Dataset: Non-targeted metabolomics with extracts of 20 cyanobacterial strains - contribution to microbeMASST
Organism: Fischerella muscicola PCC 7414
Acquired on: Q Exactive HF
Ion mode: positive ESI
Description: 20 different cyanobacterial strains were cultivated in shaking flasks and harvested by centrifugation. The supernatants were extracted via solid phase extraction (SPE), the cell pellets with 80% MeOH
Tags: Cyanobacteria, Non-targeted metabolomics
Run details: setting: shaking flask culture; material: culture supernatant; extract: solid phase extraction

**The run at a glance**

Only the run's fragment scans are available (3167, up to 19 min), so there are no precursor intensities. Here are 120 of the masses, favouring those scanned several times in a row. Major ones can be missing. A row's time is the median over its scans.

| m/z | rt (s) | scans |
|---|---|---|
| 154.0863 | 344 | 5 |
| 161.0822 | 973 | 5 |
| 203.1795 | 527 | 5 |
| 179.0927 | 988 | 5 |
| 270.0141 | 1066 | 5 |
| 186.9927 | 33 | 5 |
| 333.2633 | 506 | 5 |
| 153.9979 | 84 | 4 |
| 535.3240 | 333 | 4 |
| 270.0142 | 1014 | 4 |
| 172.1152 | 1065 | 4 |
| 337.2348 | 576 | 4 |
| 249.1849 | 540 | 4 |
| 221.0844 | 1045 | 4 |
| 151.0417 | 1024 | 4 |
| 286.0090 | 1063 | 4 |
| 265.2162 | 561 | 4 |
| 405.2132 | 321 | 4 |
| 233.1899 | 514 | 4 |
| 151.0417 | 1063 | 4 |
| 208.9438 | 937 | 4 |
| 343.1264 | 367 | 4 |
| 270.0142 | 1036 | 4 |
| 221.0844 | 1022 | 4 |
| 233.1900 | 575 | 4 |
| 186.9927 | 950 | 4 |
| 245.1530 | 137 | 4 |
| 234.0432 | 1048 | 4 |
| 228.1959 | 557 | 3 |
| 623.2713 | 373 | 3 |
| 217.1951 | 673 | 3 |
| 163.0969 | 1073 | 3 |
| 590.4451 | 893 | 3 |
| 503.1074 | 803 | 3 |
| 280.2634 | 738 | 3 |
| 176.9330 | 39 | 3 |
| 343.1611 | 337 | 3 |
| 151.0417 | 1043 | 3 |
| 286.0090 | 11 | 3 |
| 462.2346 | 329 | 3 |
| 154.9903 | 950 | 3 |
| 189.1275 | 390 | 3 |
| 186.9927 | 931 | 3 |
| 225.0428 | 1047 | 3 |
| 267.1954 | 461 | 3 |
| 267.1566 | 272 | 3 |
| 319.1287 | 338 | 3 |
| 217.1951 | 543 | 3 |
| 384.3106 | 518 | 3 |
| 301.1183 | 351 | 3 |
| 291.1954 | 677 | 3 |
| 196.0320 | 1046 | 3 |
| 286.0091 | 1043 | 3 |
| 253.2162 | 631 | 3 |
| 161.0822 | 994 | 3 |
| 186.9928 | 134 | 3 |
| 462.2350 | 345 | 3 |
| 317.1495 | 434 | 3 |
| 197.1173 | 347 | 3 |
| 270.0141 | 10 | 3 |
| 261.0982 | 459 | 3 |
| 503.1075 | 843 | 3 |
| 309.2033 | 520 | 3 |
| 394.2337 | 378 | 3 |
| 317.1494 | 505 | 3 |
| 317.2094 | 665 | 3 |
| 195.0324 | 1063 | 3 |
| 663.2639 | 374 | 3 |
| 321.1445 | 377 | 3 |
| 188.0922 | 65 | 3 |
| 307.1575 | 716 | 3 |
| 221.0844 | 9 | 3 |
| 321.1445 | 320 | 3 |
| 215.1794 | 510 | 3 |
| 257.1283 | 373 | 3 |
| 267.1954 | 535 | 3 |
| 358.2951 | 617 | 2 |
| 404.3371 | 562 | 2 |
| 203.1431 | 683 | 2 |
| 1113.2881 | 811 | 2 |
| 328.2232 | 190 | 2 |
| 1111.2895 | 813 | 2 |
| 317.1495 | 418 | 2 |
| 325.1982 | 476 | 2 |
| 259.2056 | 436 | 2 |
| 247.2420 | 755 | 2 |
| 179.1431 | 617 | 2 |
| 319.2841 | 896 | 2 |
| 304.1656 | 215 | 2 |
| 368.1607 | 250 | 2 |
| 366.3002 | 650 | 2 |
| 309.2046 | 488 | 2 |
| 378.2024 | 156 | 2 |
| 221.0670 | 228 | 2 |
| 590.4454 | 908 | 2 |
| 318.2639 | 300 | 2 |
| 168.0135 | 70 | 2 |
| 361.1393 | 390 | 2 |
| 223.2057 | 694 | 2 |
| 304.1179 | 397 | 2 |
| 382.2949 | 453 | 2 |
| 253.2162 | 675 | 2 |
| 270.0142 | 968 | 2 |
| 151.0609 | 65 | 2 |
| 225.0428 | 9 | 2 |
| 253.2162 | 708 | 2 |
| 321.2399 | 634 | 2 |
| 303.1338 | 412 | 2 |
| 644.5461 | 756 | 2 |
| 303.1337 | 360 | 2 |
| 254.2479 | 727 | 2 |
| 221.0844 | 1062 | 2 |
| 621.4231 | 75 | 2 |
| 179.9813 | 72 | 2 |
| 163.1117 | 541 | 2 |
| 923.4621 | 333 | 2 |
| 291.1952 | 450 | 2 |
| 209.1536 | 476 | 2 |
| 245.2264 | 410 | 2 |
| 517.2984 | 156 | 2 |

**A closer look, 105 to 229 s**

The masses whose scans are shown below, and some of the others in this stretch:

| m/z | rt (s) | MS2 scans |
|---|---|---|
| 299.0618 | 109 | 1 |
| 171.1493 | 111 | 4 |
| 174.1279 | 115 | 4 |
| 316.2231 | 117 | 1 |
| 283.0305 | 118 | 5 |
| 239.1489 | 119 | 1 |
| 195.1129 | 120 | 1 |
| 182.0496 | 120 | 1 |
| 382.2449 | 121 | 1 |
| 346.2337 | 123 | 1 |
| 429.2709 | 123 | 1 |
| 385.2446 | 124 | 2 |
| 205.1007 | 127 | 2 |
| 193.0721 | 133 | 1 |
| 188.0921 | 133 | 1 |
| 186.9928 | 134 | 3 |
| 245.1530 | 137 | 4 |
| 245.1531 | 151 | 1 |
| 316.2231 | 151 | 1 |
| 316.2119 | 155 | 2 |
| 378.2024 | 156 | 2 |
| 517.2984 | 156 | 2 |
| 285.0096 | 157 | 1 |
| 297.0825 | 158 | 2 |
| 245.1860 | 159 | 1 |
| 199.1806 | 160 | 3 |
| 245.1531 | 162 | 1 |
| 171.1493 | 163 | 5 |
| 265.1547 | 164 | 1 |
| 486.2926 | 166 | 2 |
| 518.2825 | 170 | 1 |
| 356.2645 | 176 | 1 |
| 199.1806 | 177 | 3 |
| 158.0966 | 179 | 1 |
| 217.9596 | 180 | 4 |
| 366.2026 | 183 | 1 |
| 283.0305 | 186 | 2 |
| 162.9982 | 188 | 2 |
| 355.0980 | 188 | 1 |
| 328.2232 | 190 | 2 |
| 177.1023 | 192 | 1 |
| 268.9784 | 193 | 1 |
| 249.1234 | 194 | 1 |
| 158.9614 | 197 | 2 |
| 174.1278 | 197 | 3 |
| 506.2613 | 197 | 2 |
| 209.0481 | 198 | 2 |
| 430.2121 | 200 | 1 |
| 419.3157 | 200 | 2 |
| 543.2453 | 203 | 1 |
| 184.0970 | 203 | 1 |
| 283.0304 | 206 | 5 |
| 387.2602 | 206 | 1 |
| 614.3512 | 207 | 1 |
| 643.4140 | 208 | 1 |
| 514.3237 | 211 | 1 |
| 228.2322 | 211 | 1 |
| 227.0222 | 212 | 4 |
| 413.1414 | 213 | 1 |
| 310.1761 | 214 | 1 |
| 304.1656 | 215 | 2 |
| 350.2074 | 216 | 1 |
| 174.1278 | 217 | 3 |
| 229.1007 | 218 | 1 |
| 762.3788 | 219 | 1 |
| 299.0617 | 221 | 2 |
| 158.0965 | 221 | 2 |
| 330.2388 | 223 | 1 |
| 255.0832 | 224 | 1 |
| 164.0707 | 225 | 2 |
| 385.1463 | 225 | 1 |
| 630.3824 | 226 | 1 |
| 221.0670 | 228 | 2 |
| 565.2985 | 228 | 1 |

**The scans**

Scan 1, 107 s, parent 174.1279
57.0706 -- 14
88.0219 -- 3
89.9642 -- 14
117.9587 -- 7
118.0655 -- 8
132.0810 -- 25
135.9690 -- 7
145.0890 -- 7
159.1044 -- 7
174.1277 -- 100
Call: [M+H]+ of C12H15N; best candidate, uncertain: 2,2,4-Trimethyl-1,2-dihydroquinoline, CC1=CC(C)(C)Nc2ccccc21. Confidence 0.60.
Peak assignments:
  57.0706 C4H9+
  118.0655 C8H8N+ loss of C4H8
  132.0810 C9H10N+ loss of C3H6
  145.0890 C10H11N+•
  159.1044 C11H13N+•
  174.1277 C12H16N+ (precursor)
Candidates for C12H15N [M+H]+, with the chance of each:
  2,2,4-Trimethyl-1,2-dihydroquinoline, CC1=CC(C)(C)Nc2ccccc21 60%
  3-tert-butyl-1H-indole, CC(C)(C)c1c[nH]c2ccccc12 6%
  2-tert-butyl-3H-indole, CC(C)(C)C1=Nc2ccccc2C1 4%
  none of these 30%

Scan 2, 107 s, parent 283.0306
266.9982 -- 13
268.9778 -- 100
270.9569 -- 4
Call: Reads as inorganic or metal-containing ion. Confidence 0.80.

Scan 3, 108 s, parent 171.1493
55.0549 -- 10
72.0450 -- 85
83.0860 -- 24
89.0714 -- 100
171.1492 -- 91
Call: Ion C9H19N2O+, likely [M+H]+ of C9H18N2O; structure open. Confidence 0.90.
Peak assignments:
  55.0549 C4H7+
  72.0450 C3H6NO+ loss of C6H13N
  83.0860 C6H11+ loss of C3H8N2O
  89.0714 C3H9N2O+ loss of C6H10
  171.1492 C9H19N2O+ (precursor)
Candidates for C9H18N2O [M+H]+, with the chance of each:
  3-Cyclohexyl-1,1-dimethylurea, CN(C)C(=O)NC1CCCCC1 28%
  none of these 72%

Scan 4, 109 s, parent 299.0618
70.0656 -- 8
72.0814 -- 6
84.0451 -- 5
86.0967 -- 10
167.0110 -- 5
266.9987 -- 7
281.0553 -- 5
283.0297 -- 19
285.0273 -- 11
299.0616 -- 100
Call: Reads as metal adduct ion. Confidence 0.50.

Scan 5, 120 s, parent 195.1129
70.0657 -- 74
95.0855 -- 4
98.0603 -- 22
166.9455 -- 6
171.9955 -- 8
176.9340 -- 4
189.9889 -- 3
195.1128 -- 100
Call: [M+H]+ of C10H14N2O2; a weak lead is O=C1C2CCCN2C(=O)C2CCCN12 or something close to it. Confidence 0.57. Likely class: Carboxylic acids and derivatives.
Peak assignments:
  70.0657 C4H8N+
  95.0855 C7H11+
  98.0603 C5H8NO+ loss of C5H7NO
  195.1128 C10H15N2O2+ (precursor)

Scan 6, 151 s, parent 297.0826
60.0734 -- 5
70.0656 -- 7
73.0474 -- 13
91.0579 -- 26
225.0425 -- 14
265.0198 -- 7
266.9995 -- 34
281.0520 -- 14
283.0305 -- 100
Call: Probably not a sample metabolite as such: iron adduct ion, FeC10H25O4S+. Confidence 0.68.

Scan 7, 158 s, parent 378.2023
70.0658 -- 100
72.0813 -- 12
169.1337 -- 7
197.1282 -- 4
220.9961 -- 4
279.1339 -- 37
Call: [M+H]+ of C19H27N3O5; a weak lead is Val-Pro-Tyr, CC(C)C(N)C(=O)N1CCCC1C(=O)NC(Cc1ccc(O)cc1)C(=O)O or something close to it. Confidence 0.67. Likely class: Carboxylic acids and derivatives.
Peak assignments:
  70.0658 C4H8N+
  72.0813 C4H10N+
  169.1337 C9H17N2O+
  197.1282 C10H17N2O2+
  279.1339 C14H19N2O4+ loss of C5H9NO

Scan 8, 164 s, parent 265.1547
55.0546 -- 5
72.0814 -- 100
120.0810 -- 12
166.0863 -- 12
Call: [M+H]+ of C14H20N2O3; probably Valylphenylalanine, CC(C)C(N)C(=O)NC(Cc1ccccc1)C(=O)O or a near isomer. Confidence 0.77. Likely class: Carboxylic acids and derivatives.
Peak assignments:
  55.0546 C4H7+
  72.0814 C4H10N+
  120.0810 C8H10N+
  166.0863 C9H12NO2+ loss of C5H9NO

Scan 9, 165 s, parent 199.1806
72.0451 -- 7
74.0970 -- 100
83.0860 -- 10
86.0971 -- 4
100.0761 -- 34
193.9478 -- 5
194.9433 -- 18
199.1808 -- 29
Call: The ion is C11H23N2O+. Confidence 1.00. Likely class: Organic carbonic acids and derivatives.
Peak assignments:
  72.0451 C3H6NO+
  74.0970 C4H12N+
  83.0860 C6H11+
  86.0971 C5H12N+
  100.0761 C5H10NO+ loss of C6H13N
  199.1808 C11H23N2O+ (precursor)

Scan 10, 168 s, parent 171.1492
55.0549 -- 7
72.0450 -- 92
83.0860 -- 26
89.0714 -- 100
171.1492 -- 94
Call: Ion C9H19N2O+, likely [M+H]+ of C9H18N2O; structure open. Confidence 0.90.
Peak assignments:
  55.0549 C4H7+
  72.0450 C3H6NO+ loss of C6H13N
  83.0860 C6H11+ loss of C3H8N2O
  89.0714 C3H9N2O+ loss of C6H10
  171.1492 C9H19N2O+ (precursor)
Candidates for C9H18N2O [M+H]+, with the chance of each:
  3-Cyclohexyl-1,1-dimethylurea, CN(C)C(=O)NC1CCCCC1 28%
  none of these 72%

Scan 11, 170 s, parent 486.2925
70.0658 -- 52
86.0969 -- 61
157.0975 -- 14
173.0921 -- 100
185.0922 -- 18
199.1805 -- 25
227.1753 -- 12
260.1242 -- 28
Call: The ion is C22H40N5O7+. Confidence 0.96.
Peak assignments:
  70.0658 C4H8N+
  86.0969 C5H12N+
  157.0975 C7H13N2O2+
  173.0921 C7H13N2O3+
  185.0922 C8H13N2O3+
  199.1805 C11H23N2O+
  227.1753 C12H23N2O2+
  260.1242 C10H18N3O5+

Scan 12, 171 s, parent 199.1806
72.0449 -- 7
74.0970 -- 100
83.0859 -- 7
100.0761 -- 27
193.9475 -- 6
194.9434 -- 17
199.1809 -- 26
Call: The ion is C11H23N2O+. Confidence 1.00. Likely class: Organic carbonic acids and derivatives.
Peak assignments:
  72.0449 C3H6NO+
  74.0970 C4H12N+
  83.0859 C6H11+
  100.0761 C5H10NO+ loss of C6H13N
  199.1809 C11H23N2O+ (precursor)

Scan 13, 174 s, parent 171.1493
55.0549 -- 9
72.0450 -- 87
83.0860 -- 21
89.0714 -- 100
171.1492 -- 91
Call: Ion C9H19N2O+, likely [M+H]+ of C9H18N2O; structure open. Confidence 0.90.
Peak assignments:
  55.0549 C4H7+
  72.0450 C3H6NO+ loss of C6H13N
  83.0860 C6H11+ loss of C3H8N2O
  89.0714 C3H9N2O+ loss of C6H10
  171.1492 C9H19N2O+ (precursor)
Candidates for C9H18N2O [M+H]+, with the chance of each:
  3-Cyclohexyl-1,1-dimethylurea, CN(C)C(=O)NC1CCCCC1 28%
  none of these 72%

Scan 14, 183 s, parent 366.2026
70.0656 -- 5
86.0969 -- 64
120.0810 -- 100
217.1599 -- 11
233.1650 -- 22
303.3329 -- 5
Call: [M+H]+ of C18H27N3O5; a weak lead is Phe-Leu-Ser, CC(C)CC(NC(=O)C(N)Cc1ccccc1)C(=O)NC(CO)C(=O)O or something close to it. Confidence 0.53. Likely class: Polypeptides.
Peak assignments:
  70.0656 C4H8N+
  86.0969 C5H12N+
  120.0810 C8H10N+
  217.1599 C15H21O+
  233.1650 C14H21N2O+
Candidates for C18H27N3O5 [M+H]+, with the chance of each:
  Phe-Ile-Ser, CCC(C)C(NC(=O)C(N)Cc1ccccc1)C(=O)NC(CO)C(=O)O 17%
  Phe-Leu-Ser, CC(C)CC(NC(=O)C(N)Cc1ccccc1)C(=O)NC(CO)C(=O)O 17%
  Leu-Phe-Ser, CC(C)CC(N)C(=O)NC(Cc1ccccc1)C(=O)NC(CO)C(=O)O 3%
  none of these 63%

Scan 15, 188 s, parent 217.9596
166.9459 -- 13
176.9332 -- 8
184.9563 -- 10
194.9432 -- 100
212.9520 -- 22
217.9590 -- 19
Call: Reads as inorganic or metal-containing ion. Confidence 0.80.

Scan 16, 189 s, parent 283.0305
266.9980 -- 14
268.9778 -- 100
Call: Reads as inorganic or metal-containing ion. Confidence 0.80.

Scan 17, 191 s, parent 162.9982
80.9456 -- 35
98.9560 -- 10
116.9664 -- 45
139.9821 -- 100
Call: Reads as inorganic or metal-containing ion. Confidence 0.80.

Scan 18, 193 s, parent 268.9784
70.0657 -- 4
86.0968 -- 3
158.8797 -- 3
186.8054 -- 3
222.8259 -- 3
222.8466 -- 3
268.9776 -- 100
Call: Reads as inorganic or metal-containing ion. Confidence 0.65.

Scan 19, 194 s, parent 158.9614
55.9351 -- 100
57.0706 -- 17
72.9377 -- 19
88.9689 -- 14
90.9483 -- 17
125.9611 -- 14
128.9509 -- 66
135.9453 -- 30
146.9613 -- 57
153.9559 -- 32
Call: Reads as salt cluster ion. Confidence 0.80.

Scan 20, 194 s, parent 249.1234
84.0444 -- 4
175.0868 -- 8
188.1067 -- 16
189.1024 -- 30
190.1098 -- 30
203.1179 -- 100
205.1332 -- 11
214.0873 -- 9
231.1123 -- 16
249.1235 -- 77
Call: Ion C13H17N2O3+, likely [M+H]+ of C13H16N2O3; structure open. Confidence 0.71.
Peak assignments:
  84.0444 C4H6NO+
  175.0868 C10H11N2O+ loss of C3H6O2
  188.1067 C12H14NO+ loss of CH3NO2
  189.1024 C11H13N2O+ loss of C2H4O2
  190.1098 C11H14N2O+•
  203.1179 C12H15N2O+ loss of CH2O2
  205.1332 C12H17N2O+ loss of CO2
  214.0873 C13H12NO2+ loss of H2O + NH3
  249.1235 C13H17N2O3+ (precursor)

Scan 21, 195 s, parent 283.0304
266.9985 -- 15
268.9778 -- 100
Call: Reads as inorganic or metal-containing ion. Confidence 0.80.

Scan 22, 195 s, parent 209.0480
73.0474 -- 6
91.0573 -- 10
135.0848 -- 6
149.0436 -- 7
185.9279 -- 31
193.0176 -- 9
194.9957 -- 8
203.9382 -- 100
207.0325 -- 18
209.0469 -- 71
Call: Reads as inorganic or metal-containing ion. Confidence 0.80.

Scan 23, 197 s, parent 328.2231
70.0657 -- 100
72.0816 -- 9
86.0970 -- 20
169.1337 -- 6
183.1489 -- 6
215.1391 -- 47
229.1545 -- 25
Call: Ion C16H30N3O4+, likely [M+H]+ of C16H29N3O4; structure open. Confidence 0.98.
Peak assignments:
  70.0657 C4H8N+
  72.0816 C4H10N+
  86.0970 C5H12N+
  169.1337 C9H17N2O+
  183.1489 C10H19N2O+
  215.1391 C10H19N2O3+
  229.1545 C11H21N2O3+ loss of C5H9NO
Candidates for C16H29N3O4 [M+H]+, with the chance of each:
  Ile-Pro-Val, CCC(C)C(N)C(=O)N1CCCC1C(=O)NC(C(=O)O)C(C)C 28%
  Leu-Pro-Val, CC(C)CC(N)C(=O)N1CCCC1C(=O)NC(C(=O)O)C(C)C 10%
  CCC(C)C(NC(=O)C1CCCN1C(=O)C(N)C(C)C)C(=O)O 3%
  none of these 59%

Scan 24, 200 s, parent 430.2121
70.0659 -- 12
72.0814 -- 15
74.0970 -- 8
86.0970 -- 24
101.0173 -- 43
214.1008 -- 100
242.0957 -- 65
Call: Fragments with one fitting formula: 86.0970 C5H12N+, 74.0970 C4H12N+, 72.0814 C4H10N+.

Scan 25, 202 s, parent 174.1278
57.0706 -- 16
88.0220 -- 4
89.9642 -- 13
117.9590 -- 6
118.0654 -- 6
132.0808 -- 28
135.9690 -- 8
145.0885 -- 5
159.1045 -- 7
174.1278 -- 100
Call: [M+H]+ of C12H15N; best candidate, uncertain: 2,2,4-Trimethyl-1,2-dihydroquinoline, CC1=CC(C)(C)Nc2ccccc21. Confidence 0.60.
Peak assignments:
  57.0706 C4H9+
  118.0654 C8H8N+ loss of C4H8
  132.0808 C9H10N+ loss of C3H6
  145.0885 C10H11N+•
  159.1045 C11H13N+•
  174.1278 C12H16N+ (precursor)
Candidates for C12H15N [M+H]+, with the chance of each:
  2,2,4-Trimethyl-1,2-dihydroquinoline, CC1=CC(C)(C)Nc2ccccc21 60%
  3-tert-butyl-1H-indole, CC(C)(C)c1c[nH]c2ccccc12 6%
  2-tert-butyl-3H-indole, CC(C)(C)C1=Nc2ccccc2C1 4%
  none of these 30%

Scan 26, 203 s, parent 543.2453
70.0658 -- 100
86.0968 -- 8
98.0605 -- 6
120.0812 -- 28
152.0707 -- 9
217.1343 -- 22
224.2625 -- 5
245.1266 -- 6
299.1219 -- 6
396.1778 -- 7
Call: Fragments with one fitting formula: 152.0707 C8H10NO2+, 120.0812 C8H10N+, 98.0605 C5H8NO+, 86.0968 C5H12N+, 70.0658 C4H8N+. Candidate ion formulas, none certain: C27H35N4O8+, score 0.09.

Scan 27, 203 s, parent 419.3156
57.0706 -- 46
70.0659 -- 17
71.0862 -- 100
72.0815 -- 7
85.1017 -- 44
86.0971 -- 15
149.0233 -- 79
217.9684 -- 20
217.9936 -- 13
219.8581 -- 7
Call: Fragments with one fitting formula: 149.0233 C8H5O3+, 86.0971 C5H12N+, 85.1017 C6H13+, 71.0862 C5H11+.

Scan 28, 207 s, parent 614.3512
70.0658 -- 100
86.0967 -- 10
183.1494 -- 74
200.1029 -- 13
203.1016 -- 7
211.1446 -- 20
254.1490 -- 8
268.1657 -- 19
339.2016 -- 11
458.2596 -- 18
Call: Fragments with one fitting formula: 86.0967 C5H12N+, 70.0658 C4H8N+.

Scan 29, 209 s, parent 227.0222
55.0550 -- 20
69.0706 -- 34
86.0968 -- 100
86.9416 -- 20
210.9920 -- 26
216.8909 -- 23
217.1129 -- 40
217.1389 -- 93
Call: Reads as inorganic or metal-containing ion. This scan alone may not settle the call. Confidence 0.78.

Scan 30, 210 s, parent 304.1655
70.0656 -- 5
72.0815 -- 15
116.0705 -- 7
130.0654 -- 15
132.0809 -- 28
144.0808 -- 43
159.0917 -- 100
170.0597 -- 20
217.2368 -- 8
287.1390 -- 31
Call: [M+H]+ of C16H21N3O3; probably tryptophylvaline, CC(C)C(NC(=O)C(N)Cc1c[nH]c2ccccc12)C(=O)O or a near isomer. Confidence 0.75. Likely class: Carboxylic acids and derivatives.
Peak assignments:
  70.0656 C4H8N+
  72.0815 C4H10N+
  116.0705 C5H10NO2+
  130.0654 C9H8N+
  132.0809 C9H10N+
  144.0808 C10H10N+
  159.0917 C10H11N2+
  170.0597 C11H8NO+
  287.1390 C16H19N2O3+ loss of NH3

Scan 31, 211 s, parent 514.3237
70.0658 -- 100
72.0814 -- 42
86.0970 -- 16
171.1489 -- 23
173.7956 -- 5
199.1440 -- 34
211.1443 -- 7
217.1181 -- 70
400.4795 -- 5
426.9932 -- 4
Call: Fragments with one fitting formula: 86.0970 C5H12N+, 72.0814 C4H10N+, 70.0658 C4H8N+.

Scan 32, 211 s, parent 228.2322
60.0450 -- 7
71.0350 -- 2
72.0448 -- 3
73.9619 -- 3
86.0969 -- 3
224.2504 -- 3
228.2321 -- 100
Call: Best ion formula, uncertain: C14H30NO+. Confidence 0.86.
Peak assignments:
  60.0450 C2H6NO+
  72.0448 C3H6NO+
  86.0969 C5H12N+
  228.2321 C14H30NO+ (precursor)

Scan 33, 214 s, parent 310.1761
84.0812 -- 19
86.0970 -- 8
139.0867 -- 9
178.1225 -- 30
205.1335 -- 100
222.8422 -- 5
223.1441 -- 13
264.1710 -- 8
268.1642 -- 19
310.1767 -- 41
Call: Ion C15H24N3O4+, likely [M+H]+ of C15H23N3O4; structure open. Confidence 0.89. Likely class: Carboxylic acids and derivatives.
Peak assignments:
  84.0812 C5H10N+
  86.0970 C5H12N+
  139.0867 C7H11N2O+
  178.1225 C11H16NO+
  205.1335 C12H17N2O+
  223.1441 C12H19N2O2+ loss of C3H5NO2
  264.1710 C14H22N3O2+ loss of CH2O2
  310.1767 C15H24N3O4+ (precursor)

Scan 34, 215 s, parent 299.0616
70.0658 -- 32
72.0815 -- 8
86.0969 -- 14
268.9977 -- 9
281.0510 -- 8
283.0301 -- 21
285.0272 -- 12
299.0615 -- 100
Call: Precursor loses H2O to 281.0510. Fragments with one fitting formula: 86.0969 C5H12N+, 70.0658 C4H8N+.

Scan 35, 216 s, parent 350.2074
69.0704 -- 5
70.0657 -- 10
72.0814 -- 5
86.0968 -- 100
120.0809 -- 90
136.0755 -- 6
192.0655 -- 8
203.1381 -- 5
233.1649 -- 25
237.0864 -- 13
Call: [M+H]+ of C18H27N3O4; a weak lead is Phe-Ile-Ala, CCC(C)C(NC(=O)C(N)Cc1ccccc1)C(=O)NC(C)C(=O)O or something close to it. Confidence 0.51.
Peak assignments:
  69.0704 C5H9+
  70.0657 C4H8N+
  72.0814 C4H10N+
  86.0968 C5H12N+
  120.0809 C8H10N+
  136.0755 C8H10NO+
  192.0655 C10H10NO3+
  233.1649 C14H21N2O+
Candidates for C18H27N3O4 [M+H]+, with the chance of each:
  Phe-Ile-Ala, CCC(C)C(NC(=O)C(N)Cc1ccccc1)C(=O)NC(C)C(=O)O 6%
  Leu-Phe-Ala, CC(C)CC(N)C(=O)NC(Cc1ccccc1)C(=O)NC(C)C(=O)O 6%
  Ile-Phe-Ala, CCC(C)C(N)C(=O)NC(Cc1ccccc1)C(=O)NC(C)C(=O)O 4%
  Phe-Ala-Ile, CCC(C)C(NC(=O)C(C)NC(=O)C(N)Cc1ccccc1)C(=O)O 3%
  none of these 81%

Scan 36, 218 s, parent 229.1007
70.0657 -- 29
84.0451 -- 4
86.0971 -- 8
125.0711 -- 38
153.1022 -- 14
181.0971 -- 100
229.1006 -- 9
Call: [M+H]+ of C10H16N2O2S; a weak lead is cyclo(methionylpropyl), CSCCC1NC(=O)C2CCCN2C1=O or something close to it. Confidence 0.59.
Peak assignments:
  70.0657 C4H8N+
  84.0451 C4H6NO+
  86.0971 C5H12N+
  125.0711 C6H9N2O+
  153.1022 C8H13N2O+ loss of C2H4OS
  181.0971 C9H13N2O2+ loss of CH4S
  229.1006 C10H17N2O2S+ (precursor)

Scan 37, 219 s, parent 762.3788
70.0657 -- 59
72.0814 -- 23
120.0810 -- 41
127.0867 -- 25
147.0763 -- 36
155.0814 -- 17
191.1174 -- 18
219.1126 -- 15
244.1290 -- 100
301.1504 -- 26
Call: Fragments with one fitting formula: 127.0867 C6H11N2O+, 120.0810 C8H10N+, 72.0814 C4H10N+, 70.0657 C4H8N+.

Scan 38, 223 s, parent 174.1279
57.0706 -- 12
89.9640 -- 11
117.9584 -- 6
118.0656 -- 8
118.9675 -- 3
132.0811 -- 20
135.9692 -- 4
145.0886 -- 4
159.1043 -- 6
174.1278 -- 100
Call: [M+H]+ of C12H15N; best candidate, uncertain: 2,2,4-Trimethyl-1,2-dihydroquinoline, CC1=CC(C)(C)Nc2ccccc21. Confidence 0.60.
Peak assignments:
  57.0706 C4H9+
  118.0656 C8H8N+ loss of C4H8
  132.0811 C9H10N+ loss of C3H6
  145.0886 C10H11N+•
  159.1043 C11H13N+•
  174.1278 C12H16N+ (precursor)
Candidates for C12H15N [M+H]+, with the chance of each:
  2,2,4-Trimethyl-1,2-dihydroquinoline, CC1=CC(C)(C)Nc2ccccc21 60%
  3-tert-butyl-1H-indole, CC(C)(C)c1c[nH]c2ccccc12 6%
  2-tert-butyl-3H-indole, CC(C)(C)C1=Nc2ccccc2C1 4%
  none of these 30%

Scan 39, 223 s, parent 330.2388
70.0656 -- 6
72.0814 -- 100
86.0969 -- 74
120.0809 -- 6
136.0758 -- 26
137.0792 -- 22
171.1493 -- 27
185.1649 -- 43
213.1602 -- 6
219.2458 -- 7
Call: [M+H]+ of C16H31N3O4; a weak lead is Val-Val-Ile, CCC(C)C(NC(=O)C(NC(=O)C(N)C(C)C)C(C)C)C(=O)O or something close to it. Confidence 0.52.
Peak assignments:
  70.0656 C4H8N+
  72.0814 C4H10N+
  86.0969 C5H12N+
  120.0809 C8H10N+
  136.0758 C8H10NO+
  171.1493 C9H19N2O+
  185.1649 C10H21N2O+
  213.1602 C11H21N2O2+
Candidates for C16H31N3O4 [M+H]+, with the chance of each:
  Val-Val-Ile, CCC(C)C(NC(=O)C(NC(=O)C(N)C(C)C)C(C)C)C(=O)O 21%
  Val-Ile-Val, CCC(C)C(NC(=O)C(N)C(C)C)C(=O)NC(C(=O)O)C(C)C 13%
  none of these 66%

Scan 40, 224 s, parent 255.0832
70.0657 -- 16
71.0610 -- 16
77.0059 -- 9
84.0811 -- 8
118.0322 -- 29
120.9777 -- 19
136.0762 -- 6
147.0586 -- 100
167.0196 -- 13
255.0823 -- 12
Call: Unassigned.

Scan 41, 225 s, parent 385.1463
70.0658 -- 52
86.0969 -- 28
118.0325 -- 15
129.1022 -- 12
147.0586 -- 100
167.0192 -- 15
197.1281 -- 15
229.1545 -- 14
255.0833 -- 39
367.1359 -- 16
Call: Precursor loses H2O to 367.1359. Fragments with one fitting formula: 129.1022 C6H13N2O+, 86.0969 C5H12N+, 70.0658 C4H8N+.

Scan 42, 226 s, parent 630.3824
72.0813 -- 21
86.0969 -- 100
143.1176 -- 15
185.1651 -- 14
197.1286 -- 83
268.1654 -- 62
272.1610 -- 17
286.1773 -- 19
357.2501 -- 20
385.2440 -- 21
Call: Best ion formula, uncertain: C28H52N7O9+. This spectrum alone may not be enough to confirm it. Confidence 0.54.
Peak assignments:
  72.0813 C4H10N+
  86.0969 C5H12N+
  143.1176 C7H15N2O+
  185.1651 C10H21N2O+
  197.1286 C10H17N2O2+
  272.1610 C12H22N3O4+
  357.2501 C17H33N4O4+
  385.2440 C17H37O9+

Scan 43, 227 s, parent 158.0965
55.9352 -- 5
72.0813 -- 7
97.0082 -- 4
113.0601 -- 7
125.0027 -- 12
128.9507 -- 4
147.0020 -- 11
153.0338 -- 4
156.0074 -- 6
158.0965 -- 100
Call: No confident match or formula.

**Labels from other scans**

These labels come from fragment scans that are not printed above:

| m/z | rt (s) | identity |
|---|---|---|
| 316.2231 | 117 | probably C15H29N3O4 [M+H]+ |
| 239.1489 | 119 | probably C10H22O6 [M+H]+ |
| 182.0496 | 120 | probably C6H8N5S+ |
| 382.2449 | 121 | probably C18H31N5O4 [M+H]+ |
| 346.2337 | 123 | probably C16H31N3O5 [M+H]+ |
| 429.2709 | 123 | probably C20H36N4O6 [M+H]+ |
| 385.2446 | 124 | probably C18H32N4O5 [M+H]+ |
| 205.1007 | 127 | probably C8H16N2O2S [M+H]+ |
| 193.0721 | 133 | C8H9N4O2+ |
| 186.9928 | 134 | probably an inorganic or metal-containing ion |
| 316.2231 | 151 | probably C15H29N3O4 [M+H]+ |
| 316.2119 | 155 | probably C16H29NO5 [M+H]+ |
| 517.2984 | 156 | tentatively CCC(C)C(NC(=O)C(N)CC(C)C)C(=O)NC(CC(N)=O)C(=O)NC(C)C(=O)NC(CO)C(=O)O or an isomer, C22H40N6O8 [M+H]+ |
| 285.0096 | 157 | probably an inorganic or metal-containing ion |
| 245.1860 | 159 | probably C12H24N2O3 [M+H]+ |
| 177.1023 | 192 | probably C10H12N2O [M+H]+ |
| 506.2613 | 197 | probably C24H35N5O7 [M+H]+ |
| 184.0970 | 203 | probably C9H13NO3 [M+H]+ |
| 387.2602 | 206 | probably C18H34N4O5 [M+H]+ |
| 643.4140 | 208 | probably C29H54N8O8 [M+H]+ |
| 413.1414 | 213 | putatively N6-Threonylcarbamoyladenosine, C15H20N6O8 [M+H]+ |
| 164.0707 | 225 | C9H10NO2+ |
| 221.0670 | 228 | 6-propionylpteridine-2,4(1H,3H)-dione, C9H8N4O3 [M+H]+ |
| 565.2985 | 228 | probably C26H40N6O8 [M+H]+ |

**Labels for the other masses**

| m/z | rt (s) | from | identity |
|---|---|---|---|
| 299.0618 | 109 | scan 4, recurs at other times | probably a metal adduct ion (perhaps background, or a peak's tail) |
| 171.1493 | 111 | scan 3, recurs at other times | probably C9H18N2O [M+H]+ (perhaps background, or a peak's tail) |
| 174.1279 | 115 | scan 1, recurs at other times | tentatively 2,2,4-Trimethyl-1,2-dihydroquinoline, C12H15N [M+H]+, usually a lab contaminant (perhaps background, or a peak's tail) |
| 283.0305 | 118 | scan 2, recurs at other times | probably an inorganic or metal-containing ion (perhaps background, or a peak's tail) |
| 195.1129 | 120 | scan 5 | tentatively O=C1C2CCCN2C(=O)C2CCCN12 or an isomer, C10H14N2O2 [M+H]+ |
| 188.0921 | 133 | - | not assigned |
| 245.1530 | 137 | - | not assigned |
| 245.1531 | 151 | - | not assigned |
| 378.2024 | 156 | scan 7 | tentatively Val-Pro-Tyr or an isomer, C19H27N3O5 [M+H]+ |
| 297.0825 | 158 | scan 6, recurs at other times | probably an iron adduct ion (perhaps background, or a peak's tail) |
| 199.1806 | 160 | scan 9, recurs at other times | C11H23N2O+ (perhaps background, or a peak's tail) |
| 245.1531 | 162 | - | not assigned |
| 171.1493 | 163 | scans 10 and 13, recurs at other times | probably C9H18N2O [M+H]+ (perhaps background, or a peak's tail) |
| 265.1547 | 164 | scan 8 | likely Valylphenylalanine or an isomer, C14H20N2O3 [M+H]+ |
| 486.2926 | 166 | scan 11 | C22H40N5O7+ |
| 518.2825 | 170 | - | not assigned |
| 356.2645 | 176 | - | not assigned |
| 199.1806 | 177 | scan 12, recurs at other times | C11H23N2O+ (perhaps background, or a peak's tail) |
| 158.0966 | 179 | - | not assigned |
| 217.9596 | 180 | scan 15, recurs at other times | probably an inorganic or metal-containing ion (perhaps background, or a peak's tail) |
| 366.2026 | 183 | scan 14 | tentatively Phe-Leu-Ser or an isomer, C18H27N3O5 [M+H]+ |
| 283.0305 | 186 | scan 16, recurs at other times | probably an inorganic or metal-containing ion (perhaps background, or a peak's tail) |
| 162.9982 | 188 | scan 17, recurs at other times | probably an inorganic or metal-containing ion (perhaps background, or a peak's tail) |
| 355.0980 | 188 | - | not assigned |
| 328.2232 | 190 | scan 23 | probably C16H29N3O4 [M+H]+ |
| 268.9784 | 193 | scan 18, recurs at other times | probably an inorganic or metal-containing ion (perhaps background, or a peak's tail) |
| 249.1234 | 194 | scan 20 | probably C13H16N2O3 [M+H]+ |
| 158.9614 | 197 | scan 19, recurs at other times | probably a salt cluster ion (perhaps background, or a peak's tail) |
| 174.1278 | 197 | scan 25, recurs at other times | tentatively 2,2,4-Trimethyl-1,2-dihydroquinoline, C12H15N [M+H]+, usually a lab contaminant (perhaps background, or a peak's tail) |
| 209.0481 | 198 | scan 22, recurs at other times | probably an inorganic or metal-containing ion (perhaps background, or a peak's tail) |
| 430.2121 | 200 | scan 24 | not assigned |
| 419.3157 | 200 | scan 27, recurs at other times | not assigned (perhaps background, or a peak's tail) |
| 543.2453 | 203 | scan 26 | not assigned |
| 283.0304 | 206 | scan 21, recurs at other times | probably an inorganic or metal-containing ion (perhaps background, or a peak's tail) |
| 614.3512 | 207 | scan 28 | not assigned |
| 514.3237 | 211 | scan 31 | not assigned |
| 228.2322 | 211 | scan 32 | tentatively C14H30NO+ |
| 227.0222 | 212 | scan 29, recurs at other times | probably an inorganic or metal-containing ion (perhaps background, or a peak's tail) |
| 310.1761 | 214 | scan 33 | probably C15H23N3O4 [M+H]+ |
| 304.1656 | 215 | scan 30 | likely tryptophylvaline or an isomer, C16H21N3O3 [M+H]+ |
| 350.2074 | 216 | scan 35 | tentatively Phe-Ile-Ala or an isomer, C18H27N3O4 [M+H]+ |
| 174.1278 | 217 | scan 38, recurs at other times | tentatively 2,2,4-Trimethyl-1,2-dihydroquinoline, C12H15N [M+H]+, usually a lab contaminant (perhaps background, or a peak's tail) |
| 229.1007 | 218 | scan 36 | tentatively cyclo(methionylpropyl) or an isomer, C10H16N2O2S [M+H]+ |
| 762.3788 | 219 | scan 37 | not assigned |
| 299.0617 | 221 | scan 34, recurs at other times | not assigned (perhaps background, or a peak's tail) |
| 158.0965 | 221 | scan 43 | not assigned |
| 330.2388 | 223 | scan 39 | tentatively Val-Val-Ile or an isomer, C16H31N3O4 [M+H]+ |
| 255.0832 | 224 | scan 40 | not assigned |
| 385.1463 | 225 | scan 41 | not assigned |
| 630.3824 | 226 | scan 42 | tentatively C28H52N7O9+ |